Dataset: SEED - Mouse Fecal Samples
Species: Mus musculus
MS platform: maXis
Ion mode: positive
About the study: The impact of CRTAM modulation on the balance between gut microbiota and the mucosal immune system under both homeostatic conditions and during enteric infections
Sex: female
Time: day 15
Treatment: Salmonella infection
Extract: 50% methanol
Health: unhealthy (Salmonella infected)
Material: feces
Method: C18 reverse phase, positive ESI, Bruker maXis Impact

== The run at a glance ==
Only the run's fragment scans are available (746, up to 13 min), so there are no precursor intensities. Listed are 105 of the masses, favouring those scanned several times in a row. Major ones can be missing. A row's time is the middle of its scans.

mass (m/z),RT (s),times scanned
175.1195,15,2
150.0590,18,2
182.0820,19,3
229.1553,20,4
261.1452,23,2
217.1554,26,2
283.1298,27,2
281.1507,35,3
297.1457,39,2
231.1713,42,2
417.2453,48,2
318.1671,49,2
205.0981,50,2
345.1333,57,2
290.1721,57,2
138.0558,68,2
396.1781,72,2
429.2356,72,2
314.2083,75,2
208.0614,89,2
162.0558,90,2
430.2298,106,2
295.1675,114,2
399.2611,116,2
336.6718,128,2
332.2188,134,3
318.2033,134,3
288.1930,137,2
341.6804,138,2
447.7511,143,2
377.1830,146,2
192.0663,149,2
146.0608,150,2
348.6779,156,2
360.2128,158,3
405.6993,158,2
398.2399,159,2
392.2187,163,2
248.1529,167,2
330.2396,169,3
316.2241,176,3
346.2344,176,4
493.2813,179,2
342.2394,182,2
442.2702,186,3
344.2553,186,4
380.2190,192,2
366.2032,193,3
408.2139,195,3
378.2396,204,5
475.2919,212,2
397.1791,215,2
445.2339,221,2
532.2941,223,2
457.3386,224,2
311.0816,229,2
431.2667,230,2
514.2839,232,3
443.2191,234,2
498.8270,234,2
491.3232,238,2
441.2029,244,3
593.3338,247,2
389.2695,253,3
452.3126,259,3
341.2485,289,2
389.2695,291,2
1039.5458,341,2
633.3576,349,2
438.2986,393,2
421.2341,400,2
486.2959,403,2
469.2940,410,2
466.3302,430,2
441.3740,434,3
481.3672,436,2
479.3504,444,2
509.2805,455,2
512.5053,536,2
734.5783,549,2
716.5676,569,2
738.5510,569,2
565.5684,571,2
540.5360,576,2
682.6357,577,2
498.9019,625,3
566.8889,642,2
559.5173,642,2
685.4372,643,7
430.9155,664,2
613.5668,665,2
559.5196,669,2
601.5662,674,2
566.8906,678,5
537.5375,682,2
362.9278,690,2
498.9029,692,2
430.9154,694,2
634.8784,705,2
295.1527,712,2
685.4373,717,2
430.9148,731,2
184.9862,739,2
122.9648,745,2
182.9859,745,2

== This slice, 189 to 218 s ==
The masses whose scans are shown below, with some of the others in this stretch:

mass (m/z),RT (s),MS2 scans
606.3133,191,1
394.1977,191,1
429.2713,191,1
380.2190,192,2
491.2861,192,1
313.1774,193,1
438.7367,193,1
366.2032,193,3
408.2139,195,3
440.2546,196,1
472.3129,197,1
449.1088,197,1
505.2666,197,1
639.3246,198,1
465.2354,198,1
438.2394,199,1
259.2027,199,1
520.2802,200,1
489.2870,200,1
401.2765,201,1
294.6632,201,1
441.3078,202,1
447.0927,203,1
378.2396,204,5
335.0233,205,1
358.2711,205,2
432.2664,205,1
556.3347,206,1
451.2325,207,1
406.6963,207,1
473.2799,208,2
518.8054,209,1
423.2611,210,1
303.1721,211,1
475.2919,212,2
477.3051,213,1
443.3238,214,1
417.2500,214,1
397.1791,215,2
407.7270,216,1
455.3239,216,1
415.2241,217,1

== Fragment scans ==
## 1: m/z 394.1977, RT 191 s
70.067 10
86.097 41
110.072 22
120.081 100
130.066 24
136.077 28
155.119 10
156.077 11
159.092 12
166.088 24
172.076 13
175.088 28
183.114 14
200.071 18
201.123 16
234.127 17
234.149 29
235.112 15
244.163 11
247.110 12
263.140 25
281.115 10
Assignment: Ion C19H28N3O6+, likely [M+H]+ of C19H27N3O6; structure open. Confidence 0.99.
Chance of each structure for C19H27N3O6 [M+H]+:
  Leu-Asp-Phe, CC(C)CC(N)C(=O)NC(CC(=O)O)C(=O)NC(Cc1ccccc1)C(=O)O, p=23%
  Asp-Phe-Ile, CCC(C)C(NC(=O)C(Cc1ccccc1)NC(=O)C(N)CC(=O)O)C(=O)O, p=3%
  Ile-Asp-Phe, CCC(C)C(N)C(=O)NC(CC(=O)O)C(=O)NC(Cc1ccccc1)C(=O)O, p=3%
  Asp-Phe-Leu, CC(C)CC(NC(=O)C(Cc1ccccc1)NC(=O)C(N)CC(=O)O)C(=O)O, p=3%
  not listed, p=68%

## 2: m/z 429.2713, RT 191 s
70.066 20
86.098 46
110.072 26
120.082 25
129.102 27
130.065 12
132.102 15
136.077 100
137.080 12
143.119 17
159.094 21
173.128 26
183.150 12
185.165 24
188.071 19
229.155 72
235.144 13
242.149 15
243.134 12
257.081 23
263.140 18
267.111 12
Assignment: Best ion formula, uncertain: C20H37N4O6+. The call may need more than this one scan. Confidence 0.55.

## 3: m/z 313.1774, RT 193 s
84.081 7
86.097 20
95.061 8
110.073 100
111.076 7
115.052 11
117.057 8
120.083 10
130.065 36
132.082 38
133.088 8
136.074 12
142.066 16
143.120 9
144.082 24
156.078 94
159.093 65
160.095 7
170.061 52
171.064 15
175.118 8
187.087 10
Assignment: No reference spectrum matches. Formula: undetermined. Low-mass fragments fit 132.082 C9H10N+, 95.061 C5H7N2+, 86.097 C5H12N+, 84.081 C5H10N+.

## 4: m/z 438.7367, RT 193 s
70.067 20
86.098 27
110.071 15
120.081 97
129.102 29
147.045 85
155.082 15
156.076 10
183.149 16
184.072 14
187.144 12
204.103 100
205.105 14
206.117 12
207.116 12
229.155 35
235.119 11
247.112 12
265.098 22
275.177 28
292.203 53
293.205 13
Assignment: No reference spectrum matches. Formula: undetermined. Low-mass fragments fit 120.081 C8H10N+, 86.098 C5H12N+.

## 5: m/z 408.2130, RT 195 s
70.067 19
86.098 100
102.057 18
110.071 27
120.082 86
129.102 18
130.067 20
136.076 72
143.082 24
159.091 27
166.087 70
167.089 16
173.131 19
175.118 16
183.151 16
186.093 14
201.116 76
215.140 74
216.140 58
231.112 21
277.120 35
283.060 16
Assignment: Ion C20H30N3O6+, likely [M+H]+ of C20H29N3O6; structure open. Confidence 0.79.
Chance of each structure for C20H29N3O6 [M+H]+:
  Leu-Glu-Phe, CC(C)CC(N)C(=O)NC(CCC(=O)O)C(=O)NC(Cc1ccccc1)C(=O)O, p=16%
  Glu-Ile-Phe, CCC(C)C(NC(=O)C(N)CCC(=O)O)C(=O)NC(Cc1ccccc1)C(=O)O, p=12%
  Ile-Glu-Phe, CCC(C)C(N)C(=O)NC(CCC(=O)O)C(=O)NC(Cc1ccccc1)C(=O)O, p=5%
  Glu-Leu-Phe, CC(C)CC(NC(=O)C(N)CCC(=O)O)C(=O)NC(Cc1ccccc1)C(=O)O, p=4%
  not listed, p=63%

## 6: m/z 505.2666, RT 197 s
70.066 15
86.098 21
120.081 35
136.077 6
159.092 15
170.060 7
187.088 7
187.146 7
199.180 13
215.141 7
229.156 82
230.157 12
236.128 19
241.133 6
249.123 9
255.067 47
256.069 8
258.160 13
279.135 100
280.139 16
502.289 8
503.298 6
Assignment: Best ion formula, uncertain: C25H37N4O7+. Confidence 0.54.

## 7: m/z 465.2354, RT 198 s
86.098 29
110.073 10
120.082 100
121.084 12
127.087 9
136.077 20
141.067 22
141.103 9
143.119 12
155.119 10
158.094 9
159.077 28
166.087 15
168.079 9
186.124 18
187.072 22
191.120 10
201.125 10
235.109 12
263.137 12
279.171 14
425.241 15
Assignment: Ion C22H33N4O7+, likely [M+H]+ of C22H32N4O7; structure open. Confidence 0.86.

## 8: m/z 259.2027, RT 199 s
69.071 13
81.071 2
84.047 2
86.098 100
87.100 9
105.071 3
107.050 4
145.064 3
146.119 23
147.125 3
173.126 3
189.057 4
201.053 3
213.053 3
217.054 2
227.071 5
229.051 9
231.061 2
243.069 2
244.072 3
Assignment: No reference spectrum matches. Candidate ion formulas, none certain: C13H27N2O3+ 0.32. Low-mass fragments fit 146.119 C7H16NO2+, 86.098 C5H12N+, 69.071 C5H9+.

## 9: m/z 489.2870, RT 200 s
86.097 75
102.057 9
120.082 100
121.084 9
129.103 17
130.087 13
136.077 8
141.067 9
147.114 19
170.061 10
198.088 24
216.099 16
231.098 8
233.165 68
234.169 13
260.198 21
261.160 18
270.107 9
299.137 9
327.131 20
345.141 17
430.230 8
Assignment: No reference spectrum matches. Formula: undetermined. Low-mass fragments fit 136.077 C8H10NO+, 120.082 C8H10N+, 86.097 C5H12N+.

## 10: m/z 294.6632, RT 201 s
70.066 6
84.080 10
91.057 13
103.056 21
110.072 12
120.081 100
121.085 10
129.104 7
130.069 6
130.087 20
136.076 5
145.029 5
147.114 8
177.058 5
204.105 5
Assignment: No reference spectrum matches. Formula: undetermined. Low-mass fragments fit 70.066 C4H8N+.

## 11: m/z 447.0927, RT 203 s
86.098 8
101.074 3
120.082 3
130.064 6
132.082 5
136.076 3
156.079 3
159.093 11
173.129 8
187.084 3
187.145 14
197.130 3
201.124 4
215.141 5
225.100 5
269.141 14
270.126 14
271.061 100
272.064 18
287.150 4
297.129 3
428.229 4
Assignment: Ion C21H19O11+, likely [M+H]+ of C21H18O11; structure open. Confidence 0.82.

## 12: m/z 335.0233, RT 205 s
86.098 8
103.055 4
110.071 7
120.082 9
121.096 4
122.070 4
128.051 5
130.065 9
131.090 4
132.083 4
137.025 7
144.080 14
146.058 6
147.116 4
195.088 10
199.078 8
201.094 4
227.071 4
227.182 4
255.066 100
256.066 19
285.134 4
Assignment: Best ion formula, uncertain: C15H11O7S+. Confidence 0.54.

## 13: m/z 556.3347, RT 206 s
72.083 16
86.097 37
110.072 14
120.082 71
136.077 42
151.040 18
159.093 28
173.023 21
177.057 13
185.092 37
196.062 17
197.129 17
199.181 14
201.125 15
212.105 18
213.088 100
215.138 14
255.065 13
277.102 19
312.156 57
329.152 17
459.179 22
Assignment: Best ion formula, uncertain: C29H50NO7S+. The call may need more than this one scan.

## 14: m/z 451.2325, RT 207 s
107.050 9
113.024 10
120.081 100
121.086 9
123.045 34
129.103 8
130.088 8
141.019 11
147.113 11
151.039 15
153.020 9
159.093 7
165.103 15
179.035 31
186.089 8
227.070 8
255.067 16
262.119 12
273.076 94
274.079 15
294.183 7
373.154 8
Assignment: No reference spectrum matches. Formula: undetermined. Low-mass fragments fit 147.113 C6H15N2O2+, 141.019 C6H5O4+, 120.081 C8H10N+, 113.024 C5H5O3+, 107.050 C7H7O+.

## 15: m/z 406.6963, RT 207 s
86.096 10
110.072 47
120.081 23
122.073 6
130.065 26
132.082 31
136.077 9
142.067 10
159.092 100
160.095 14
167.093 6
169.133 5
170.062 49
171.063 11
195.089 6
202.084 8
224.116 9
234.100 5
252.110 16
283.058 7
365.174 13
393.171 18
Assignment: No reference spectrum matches. Formula: undetermined. Low-mass fragments fit 159.092 C10H11N2+, 142.067 C10H8N+, 132.082 C9H10N+, 120.081 C8H10N+, 86.096 C5H12N+.

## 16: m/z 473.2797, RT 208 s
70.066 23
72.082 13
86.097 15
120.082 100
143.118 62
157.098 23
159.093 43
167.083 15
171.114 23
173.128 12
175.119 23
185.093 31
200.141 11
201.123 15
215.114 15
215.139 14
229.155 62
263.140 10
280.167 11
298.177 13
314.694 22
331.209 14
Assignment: Ion C22H41N4O5S+, likely [M+H]+ of C22H40N4O5S; structure open. This scan alone may not settle the call. Confidence 0.81.

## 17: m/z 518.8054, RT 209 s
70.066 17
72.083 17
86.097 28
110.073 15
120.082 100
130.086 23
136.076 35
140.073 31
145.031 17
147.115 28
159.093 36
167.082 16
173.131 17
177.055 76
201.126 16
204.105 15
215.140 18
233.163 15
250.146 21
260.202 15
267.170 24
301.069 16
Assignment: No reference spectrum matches. Formula: undetermined. Low-mass fragments fit 159.093 C10H11N2+, 120.082 C8H10N+, 86.097 C5H12N+, 70.066 C4H8N+.

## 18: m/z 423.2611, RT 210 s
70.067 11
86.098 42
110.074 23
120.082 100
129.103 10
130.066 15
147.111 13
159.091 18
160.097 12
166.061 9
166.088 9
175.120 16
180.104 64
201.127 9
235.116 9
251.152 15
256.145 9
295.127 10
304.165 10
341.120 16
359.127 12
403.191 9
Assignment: Best ion formula, uncertain: C21H35N4O5+. Confidence 0.54.

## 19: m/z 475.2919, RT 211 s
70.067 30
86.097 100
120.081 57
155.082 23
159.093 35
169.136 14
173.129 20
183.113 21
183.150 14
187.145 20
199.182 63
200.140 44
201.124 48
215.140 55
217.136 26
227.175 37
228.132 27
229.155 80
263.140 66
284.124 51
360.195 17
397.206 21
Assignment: Best ion formula, uncertain: C25H39N4O5+. Confidence 0.64.

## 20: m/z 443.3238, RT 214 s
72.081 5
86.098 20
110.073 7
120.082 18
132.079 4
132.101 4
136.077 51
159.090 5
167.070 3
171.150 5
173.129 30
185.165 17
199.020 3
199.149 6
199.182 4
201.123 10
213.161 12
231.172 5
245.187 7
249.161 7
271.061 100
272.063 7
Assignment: Best ion formula, uncertain: C22H43N4O5+. Confidence 0.69.

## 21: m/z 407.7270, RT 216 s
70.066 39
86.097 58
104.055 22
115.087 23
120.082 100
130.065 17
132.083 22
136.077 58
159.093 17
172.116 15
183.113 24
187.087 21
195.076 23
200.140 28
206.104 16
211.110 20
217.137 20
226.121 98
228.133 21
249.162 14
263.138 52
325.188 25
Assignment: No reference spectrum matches. Formula: undetermined. Low-mass fragments fit 136.077 C8H10NO+, 120.082 C8H10N+, 115.087 C5H11N2O+, 86.097 C5H12N+, 70.066 C4H8N+.

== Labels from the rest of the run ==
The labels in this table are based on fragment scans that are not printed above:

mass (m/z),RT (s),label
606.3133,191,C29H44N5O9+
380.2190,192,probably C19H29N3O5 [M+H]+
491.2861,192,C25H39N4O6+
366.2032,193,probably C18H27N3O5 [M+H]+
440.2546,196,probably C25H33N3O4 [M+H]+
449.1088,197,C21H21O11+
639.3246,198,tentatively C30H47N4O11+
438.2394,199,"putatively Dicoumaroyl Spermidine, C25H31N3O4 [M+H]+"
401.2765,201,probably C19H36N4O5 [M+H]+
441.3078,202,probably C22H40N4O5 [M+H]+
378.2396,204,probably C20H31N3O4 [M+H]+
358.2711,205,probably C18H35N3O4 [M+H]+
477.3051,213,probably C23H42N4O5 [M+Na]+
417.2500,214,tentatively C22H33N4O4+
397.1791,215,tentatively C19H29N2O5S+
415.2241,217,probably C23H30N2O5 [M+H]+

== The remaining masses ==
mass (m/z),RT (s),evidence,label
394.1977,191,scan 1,probably C19H27N3O6 [M+H]+
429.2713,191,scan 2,tentatively C20H37N4O6+
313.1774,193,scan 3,unlabelled
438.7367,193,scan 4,unlabelled
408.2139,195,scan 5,probably C20H29N3O6 [M+H]+
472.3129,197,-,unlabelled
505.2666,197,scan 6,tentatively C25H37N4O7+
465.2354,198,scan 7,probably C22H32N4O7 [M+H]+
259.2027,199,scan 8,unlabelled
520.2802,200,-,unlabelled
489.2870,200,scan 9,unlabelled
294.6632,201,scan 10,unlabelled
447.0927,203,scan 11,probably C21H18O11 [M+H]+
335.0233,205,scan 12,tentatively C15H11O7S+
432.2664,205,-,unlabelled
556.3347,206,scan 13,tentatively C29H50NO7S+
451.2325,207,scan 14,unlabelled
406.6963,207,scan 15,unlabelled
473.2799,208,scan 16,probably C22H40N4O5S [M+H]+
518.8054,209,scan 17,unlabelled
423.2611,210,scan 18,tentatively C21H35N4O5+
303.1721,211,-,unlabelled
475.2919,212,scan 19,tentatively C25H39N4O5+
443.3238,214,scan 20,tentatively C22H43N4O5+
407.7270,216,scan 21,unlabelled
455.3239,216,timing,probably [M+H]+ of the molecule that gives 477.3051 (C23H42N4O5)

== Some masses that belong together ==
- At 213 s, 2 masses probably come from one molecule, C23H42N4O5: 477.3051 [M+Na]+ and 455.3239 [M+H]+.